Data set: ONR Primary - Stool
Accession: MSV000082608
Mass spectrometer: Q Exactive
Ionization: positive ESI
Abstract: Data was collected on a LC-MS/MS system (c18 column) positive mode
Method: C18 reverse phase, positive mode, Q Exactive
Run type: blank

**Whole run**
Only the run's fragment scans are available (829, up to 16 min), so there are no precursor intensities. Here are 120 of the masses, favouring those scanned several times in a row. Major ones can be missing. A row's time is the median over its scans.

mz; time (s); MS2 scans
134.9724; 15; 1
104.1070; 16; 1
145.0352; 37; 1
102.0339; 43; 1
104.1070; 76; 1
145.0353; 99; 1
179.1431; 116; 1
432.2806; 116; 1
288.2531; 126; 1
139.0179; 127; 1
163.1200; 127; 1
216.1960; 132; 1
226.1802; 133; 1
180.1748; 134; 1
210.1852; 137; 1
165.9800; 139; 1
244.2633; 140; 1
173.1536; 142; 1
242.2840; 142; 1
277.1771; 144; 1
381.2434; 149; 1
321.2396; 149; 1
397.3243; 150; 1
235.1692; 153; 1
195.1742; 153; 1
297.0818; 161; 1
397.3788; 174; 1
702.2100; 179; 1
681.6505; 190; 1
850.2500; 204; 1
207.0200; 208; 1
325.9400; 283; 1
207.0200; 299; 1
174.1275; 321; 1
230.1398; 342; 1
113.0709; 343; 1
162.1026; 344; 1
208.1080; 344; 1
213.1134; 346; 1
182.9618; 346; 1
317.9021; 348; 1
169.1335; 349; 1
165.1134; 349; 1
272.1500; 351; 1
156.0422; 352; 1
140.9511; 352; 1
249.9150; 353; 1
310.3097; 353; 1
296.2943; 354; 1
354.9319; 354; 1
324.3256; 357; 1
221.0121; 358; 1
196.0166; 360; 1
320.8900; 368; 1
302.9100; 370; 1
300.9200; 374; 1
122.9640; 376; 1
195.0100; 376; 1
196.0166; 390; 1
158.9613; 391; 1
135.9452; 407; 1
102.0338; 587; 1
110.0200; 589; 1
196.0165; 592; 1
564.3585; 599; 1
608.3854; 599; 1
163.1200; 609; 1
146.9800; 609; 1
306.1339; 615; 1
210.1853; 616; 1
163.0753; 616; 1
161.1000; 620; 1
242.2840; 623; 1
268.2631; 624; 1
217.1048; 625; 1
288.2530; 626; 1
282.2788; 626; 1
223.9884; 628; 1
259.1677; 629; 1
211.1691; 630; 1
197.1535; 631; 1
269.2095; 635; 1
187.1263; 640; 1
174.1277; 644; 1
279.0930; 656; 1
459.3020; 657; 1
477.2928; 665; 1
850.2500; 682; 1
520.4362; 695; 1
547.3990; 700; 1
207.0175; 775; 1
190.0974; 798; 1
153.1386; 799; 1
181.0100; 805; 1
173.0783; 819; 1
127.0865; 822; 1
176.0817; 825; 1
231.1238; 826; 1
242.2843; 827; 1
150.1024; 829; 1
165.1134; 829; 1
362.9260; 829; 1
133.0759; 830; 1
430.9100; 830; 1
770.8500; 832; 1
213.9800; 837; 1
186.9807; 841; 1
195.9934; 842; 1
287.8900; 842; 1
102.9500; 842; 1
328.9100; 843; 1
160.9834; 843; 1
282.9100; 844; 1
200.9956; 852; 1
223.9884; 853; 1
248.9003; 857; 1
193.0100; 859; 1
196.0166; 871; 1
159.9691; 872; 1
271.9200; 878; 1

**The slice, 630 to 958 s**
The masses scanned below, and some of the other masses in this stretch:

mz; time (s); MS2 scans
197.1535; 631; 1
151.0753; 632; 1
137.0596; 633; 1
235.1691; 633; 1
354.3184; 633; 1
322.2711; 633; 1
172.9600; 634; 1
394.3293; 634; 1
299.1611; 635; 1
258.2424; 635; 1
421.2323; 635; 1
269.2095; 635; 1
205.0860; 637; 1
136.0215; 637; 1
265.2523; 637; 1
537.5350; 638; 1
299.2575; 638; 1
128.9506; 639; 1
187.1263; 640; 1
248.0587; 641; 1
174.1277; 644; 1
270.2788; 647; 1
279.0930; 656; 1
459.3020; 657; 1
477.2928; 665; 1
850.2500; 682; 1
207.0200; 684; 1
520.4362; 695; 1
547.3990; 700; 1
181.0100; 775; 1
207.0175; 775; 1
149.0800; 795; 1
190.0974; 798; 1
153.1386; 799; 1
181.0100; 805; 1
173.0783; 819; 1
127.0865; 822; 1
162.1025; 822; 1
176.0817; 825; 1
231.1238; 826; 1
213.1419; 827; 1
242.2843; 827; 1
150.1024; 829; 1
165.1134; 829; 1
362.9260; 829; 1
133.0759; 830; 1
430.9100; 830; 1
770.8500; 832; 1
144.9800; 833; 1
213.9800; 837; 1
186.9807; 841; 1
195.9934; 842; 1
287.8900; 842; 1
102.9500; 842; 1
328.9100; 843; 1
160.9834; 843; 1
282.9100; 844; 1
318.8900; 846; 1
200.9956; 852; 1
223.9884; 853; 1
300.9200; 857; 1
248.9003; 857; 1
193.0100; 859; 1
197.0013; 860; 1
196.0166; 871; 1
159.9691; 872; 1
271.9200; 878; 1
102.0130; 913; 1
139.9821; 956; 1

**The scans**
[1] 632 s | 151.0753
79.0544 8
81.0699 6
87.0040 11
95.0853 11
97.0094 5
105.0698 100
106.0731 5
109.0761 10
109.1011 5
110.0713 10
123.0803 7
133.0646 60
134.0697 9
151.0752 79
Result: Likely formula C9H10O2 ([M+H]+, ion C9H11O2+). Confidence 0.76.
Annotated peaks: 79.0544: C6H7+ loss of C3H4O2; 81.0699: C6H9+ loss of C3H2O2; 95.0853: C7H11+ loss of C2O2; 105.0698: C8H9+ loss of CH2O2; 123.0803: C8H11O+ loss of CO; 133.0646: C9H9O+ loss of H2O; 151.0752: C9H11O2+ precursor

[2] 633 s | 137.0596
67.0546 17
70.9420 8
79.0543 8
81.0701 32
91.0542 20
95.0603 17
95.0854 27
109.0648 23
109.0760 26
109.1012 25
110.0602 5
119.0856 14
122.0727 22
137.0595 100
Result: Ion formula C8H9O2+; adduct and structure open.

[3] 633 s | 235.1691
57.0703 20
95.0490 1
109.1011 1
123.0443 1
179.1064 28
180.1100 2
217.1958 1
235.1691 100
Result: [M+H]+ of C15H22O2; a weak lead is 3,5-Ditert-butyl-4-hydroxybenzaldehyde, CC(C)(C)c1cc(C=O)cc(C(C)(C)C)c1O or something close to it. Confidence 0.59.
Annotated peaks: 57.0703: C4H9+; 123.0443: C7H7O2+; 179.1064: C11H15O2+ loss of C4H8; 235.1691: C15H23O2+ precursor
Possible structures for C15H22O2 [M+H]+ (probability): 3,5-Ditert-butyl-4-hydroxybenzaldehyde, CC(C)(C)c1cc(C=O)cc(C(C)(C)C)c1O: 46%; 3,5-Di-tert-butylsalicylaldehyde, CC(C)(C)c1cc(C=O)c(O)c(C(C)(C)C)c1: 6%; not listed: 48%

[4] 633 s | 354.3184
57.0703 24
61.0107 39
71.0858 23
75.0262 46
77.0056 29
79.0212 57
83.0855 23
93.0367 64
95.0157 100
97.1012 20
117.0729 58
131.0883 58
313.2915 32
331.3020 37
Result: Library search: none. Formula: undetermined.

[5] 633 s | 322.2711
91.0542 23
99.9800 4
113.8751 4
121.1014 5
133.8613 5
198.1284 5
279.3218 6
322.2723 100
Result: Reads as siloxane background ion. This scan alone may not settle the call. Confidence 0.93.

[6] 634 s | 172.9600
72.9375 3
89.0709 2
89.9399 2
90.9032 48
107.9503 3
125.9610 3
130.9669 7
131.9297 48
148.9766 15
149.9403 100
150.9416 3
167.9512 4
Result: Reads as inorganic or metal-containing ion. Confidence 0.80.

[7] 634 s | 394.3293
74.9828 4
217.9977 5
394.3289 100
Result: Tentative composition C22H45NNaO3+. Another ion of the same compound would help confirm this.

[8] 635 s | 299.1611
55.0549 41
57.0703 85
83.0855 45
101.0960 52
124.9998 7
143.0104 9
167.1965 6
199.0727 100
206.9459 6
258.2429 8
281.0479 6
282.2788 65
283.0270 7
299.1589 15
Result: [M+H]+ of C12H27O6P; probably Bis(2-butoxyethyl) hydrogen phosphate, CCCCOCCOP(=O)(O)OCCOCCCC or a near isomer. Confidence 0.83.
Annotated peaks: 55.0549: C4H7+; 57.0703: C4H9+; 83.0855: C6H11+; 101.0960: C6H13O+; 124.9998: C2H6O4P+; 143.0104: C2H8O5P+; 199.0727: C6H16O5P+; 299.1589: C12H28O6P+ precursor
Possible structures for C12H27O6P [M+H]+ (probability): Bis(2-butoxyethyl) hydrogen phosphate, CCCCOCCOP(=O)(O)OCCOCCCC: 42%; bis[2-(2-methylpropoxy)ethyl] hydrogen phosphate, CC(C)COCCOP(=O)(O)OCCOCC(C)C: 5%; not listed: 53%

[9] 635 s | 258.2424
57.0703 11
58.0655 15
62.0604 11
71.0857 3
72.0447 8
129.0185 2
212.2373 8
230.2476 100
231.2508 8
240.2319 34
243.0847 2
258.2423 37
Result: Likely formula C15H31NO2 ([M+H]+, ion C15H32NO2+). Confidence 0.93.
Annotated peaks: 57.0703: C4H9+; 58.0655: C3H8N+; 62.0604: C2H8NO+; 72.0447: C3H6NO+; 212.2373: C14H30N+ loss of CH2O2; 230.2476: C14H32NO+ loss of CO; 240.2319: C15H30NO+ loss of H2O; 258.2423: C15H32NO2+ precursor
Possible structures for C15H31NO2 [M+H]+ (probability): CCCCCCCCCCCCN(C=O)CCO (in silico): 20%; not listed: 80%

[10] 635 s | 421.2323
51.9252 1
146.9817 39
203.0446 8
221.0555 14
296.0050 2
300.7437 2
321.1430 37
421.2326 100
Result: Likely formula C18H39O7P ([M+Na]+, ion C18H39NaO7P+). Confidence 1.00.
Annotated peaks: 146.9817: C2H5NaO4P+; 203.0446: C6H13NaO4P+; 221.0555: C6H15NaO5P+; 321.1430: C12H27NaO6P+; 421.2326: C18H39NaO7P+ precursor

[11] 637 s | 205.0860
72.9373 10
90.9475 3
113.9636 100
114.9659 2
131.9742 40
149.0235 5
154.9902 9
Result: Tentative composition C12H13O3+. This spectrum alone may not be enough to confirm it. Much of the strong signal is not assigned to this ion.

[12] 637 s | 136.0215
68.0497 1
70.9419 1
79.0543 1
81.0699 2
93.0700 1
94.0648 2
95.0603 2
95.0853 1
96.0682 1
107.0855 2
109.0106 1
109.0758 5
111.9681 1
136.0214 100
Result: Reads as inorganic or metal-containing ion. This scan alone may not settle the call. Confidence 0.78.

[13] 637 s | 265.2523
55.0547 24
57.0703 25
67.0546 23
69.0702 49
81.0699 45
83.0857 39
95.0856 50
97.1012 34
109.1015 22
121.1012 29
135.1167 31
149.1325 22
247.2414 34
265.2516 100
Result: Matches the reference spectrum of FA 18:1: C18H34O2, ion [M+H-H2O]+.
Annotated peaks: 55.0547: C4H7+; 57.0703: C4H9+; 67.0546: C5H7+; 69.0702: C5H9+; 81.0699: C6H9+; 83.0857: C6H11+; 95.0856: C7H11+; 97.1012: C7H13+; 109.1015: C8H13+; 121.1012: C9H13+; 135.1167: C10H15+; 149.1325: C11H17+; 247.2414: C18H31+ loss of H2O; 265.2516: C18H33O+ precursor

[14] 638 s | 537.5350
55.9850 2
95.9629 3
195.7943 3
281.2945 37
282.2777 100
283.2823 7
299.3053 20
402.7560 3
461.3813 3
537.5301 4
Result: [M+H]+ of C34H68N2O2; a weak lead is N-[2-(hexadecanoylamino)ethyl]hexadecanamide, CCCCCCCCCCCCCCCC(=O)NCCNC(=O)CCCCCCCCCCCCCCC or something close to it. Confidence 0.51.
Annotated peaks: 281.2945: C18H37N2+; 282.2777: C18H36NO+; 299.3053: C18H39N2O+; 537.5301: C34H69N2O2+ precursor
Possible structures for C34H68N2O2 [M+H]+ (probability): N-[2-(hexadecanoylamino)ethyl]hexadecanamide, CCCCCCCCCCCCCCCC(=O)NCCNC(=O)CCCCCCCCCCCCCCC: 39%; not listed: 61%

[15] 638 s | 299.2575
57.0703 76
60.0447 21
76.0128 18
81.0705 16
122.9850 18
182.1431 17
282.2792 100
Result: Tentative composition C18H35O3+.

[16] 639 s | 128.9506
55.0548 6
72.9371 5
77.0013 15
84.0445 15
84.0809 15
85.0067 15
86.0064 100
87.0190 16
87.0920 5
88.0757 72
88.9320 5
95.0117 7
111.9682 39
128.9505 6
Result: Reads as inorganic or metal-containing ion. This scan alone may not settle the call. Confidence 0.78.

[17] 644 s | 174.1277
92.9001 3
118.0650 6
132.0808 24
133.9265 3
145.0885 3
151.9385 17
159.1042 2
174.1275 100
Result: [M+H]+ of C12H15N; a weak lead is 2,2,4-Trimethyl-1,2-dihydroquinoline, CC1=CC(C)(C)Nc2ccccc21 or something close to it. Confidence 0.61.
Annotated peaks: 118.0650: C8H8N+ loss of C4H8; 132.0808: C9H10N+ loss of C3H6; 145.0885: C10H11N+•; 174.1275: C12H16N+ precursor
Possible structures for C12H15N [M+H]+ (probability): 2,2,4-Trimethyl-1,2-dihydroquinoline, CC1=CC(C)(C)Nc2ccccc21: 40%; not listed: 60%

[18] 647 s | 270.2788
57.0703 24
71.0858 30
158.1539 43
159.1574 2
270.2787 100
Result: Likely formula C17H35NO ([M+H]+, ion C17H36NO+). Confidence 0.97.
Annotated peaks: 57.0703: C4H9+; 71.0858: C5H11+; 158.1539: C9H20NO+; 270.2787: C17H36NO+ precursor
Possible structures for C17H35NO [M+H]+ (probability): N,N-bis(2-ethylhexyl)formamide, CCCCC(CC)CN(C=O)CC(CC)CCCC: 17%; N,N-dioctylformamide, CCCCCCCCN(C=O)CCCCCCCC: 6%; N-octylnonanamide, CCCCCCCCNC(=O)CCCCCCCC: 4%; not listed: 73%

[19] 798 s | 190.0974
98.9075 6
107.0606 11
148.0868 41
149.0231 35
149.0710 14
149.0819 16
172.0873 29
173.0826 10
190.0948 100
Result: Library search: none. Formula: undetermined. Neutral losses: H2O to 172.0873, C2H2O to 148.0868.

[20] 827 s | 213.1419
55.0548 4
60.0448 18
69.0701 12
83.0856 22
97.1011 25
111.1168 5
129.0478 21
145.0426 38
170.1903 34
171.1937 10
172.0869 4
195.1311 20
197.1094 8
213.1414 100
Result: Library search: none. Formula: undetermined. Neutral losses: H2O to 195.1311.

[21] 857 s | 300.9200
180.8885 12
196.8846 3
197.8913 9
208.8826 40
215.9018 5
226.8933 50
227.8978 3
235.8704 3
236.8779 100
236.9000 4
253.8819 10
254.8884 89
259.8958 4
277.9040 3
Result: Reads as inorganic or metal-containing ion. Confidence 0.80.

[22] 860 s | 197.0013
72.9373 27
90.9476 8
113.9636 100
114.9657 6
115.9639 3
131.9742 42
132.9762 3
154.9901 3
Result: Reads as inorganic or metal-containing ion. Confidence 0.80.

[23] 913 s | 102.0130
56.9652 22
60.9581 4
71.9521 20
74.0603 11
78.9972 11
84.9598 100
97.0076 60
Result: Reads as inorganic or metal-containing ion. Confidence 0.80.

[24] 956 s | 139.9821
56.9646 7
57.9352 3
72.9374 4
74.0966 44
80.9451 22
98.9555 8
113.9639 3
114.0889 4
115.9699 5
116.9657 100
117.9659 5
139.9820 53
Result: Reads as inorganic or metal-containing ion. Confidence 0.80.

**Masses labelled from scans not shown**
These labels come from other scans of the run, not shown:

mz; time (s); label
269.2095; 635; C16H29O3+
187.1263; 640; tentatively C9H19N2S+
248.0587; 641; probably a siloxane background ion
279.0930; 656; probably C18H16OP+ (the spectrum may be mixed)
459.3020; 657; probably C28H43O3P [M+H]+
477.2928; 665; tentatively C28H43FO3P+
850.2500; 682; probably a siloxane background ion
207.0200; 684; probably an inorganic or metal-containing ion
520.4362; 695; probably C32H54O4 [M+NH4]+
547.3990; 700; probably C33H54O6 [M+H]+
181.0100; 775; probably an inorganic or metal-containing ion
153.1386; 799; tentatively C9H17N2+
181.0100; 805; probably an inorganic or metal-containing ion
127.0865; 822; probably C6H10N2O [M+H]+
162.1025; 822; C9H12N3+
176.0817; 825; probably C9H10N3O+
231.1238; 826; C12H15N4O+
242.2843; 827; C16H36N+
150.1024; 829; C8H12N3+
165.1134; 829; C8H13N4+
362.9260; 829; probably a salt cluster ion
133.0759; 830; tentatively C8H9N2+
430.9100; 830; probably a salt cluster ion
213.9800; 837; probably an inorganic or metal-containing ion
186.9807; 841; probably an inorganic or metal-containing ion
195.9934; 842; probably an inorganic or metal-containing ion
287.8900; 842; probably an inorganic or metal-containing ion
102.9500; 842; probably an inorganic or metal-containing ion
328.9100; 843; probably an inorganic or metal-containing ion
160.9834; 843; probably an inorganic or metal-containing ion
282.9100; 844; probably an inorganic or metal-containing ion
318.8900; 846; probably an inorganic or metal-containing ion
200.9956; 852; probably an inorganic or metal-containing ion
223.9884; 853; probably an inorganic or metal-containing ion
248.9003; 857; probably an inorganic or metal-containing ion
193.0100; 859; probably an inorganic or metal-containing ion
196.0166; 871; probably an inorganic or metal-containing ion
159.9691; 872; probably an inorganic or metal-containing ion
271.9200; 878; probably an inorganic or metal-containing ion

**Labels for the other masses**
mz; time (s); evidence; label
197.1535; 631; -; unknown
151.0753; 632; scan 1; probably C9H10O2 [M+H]+
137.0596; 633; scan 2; probably C8H9O2+
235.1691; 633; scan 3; tentatively 3,5-Ditert-butyl-4-hydroxybenzaldehyde or an isomer, C15H22O2 [M+H]+, usually a lab contaminant
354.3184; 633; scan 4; unknown
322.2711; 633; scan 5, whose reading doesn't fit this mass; unknown
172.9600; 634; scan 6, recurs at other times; probably an inorganic or metal-containing ion (perhaps background, or a peak's tail)
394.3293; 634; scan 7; tentatively C22H45NNaO3+
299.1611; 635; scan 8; likely Bis(2-butoxyethyl) hydrogen phosphate or an isomer, C12H27O6P [M+H]+, usually a lab contaminant
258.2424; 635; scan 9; probably C15H31NO2 [M+H]+
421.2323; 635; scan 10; probably C18H39O7P [M+Na]+
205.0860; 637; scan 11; tentatively C12H13O3+ (the spectrum may be mixed)
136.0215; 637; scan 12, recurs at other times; probably an inorganic or metal-containing ion (perhaps background, or a peak's tail)
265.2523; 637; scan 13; putatively FA 18:1, C18H34O2 [M+H-H2O]+
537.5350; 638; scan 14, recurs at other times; tentatively N-[2-(hexadecanoylamino)ethyl]hexadecanamide or an isomer, C34H68N2O2 [M+H]+, usually a lab contaminant (perhaps background, or a peak's tail)
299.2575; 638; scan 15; tentatively C18H35O3+
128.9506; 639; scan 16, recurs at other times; probably an inorganic or metal-containing ion (perhaps background, or a peak's tail)
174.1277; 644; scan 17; tentatively 2,2,4-Trimethyl-1,2-dihydroquinoline or an isomer, C12H15N [M+H]+, usually a lab contaminant
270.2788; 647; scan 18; probably C17H35NO [M+H]+
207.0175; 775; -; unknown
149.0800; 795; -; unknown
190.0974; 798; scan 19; unknown
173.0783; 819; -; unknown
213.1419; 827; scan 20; unknown
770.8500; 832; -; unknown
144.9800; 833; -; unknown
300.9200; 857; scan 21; probably an inorganic or metal-containing ion
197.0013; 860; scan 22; probably an inorganic or metal-containing ion
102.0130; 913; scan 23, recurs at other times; probably an inorganic or metal-containing ion (perhaps background, or a peak's tail)
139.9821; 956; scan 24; probably an inorganic or metal-containing ion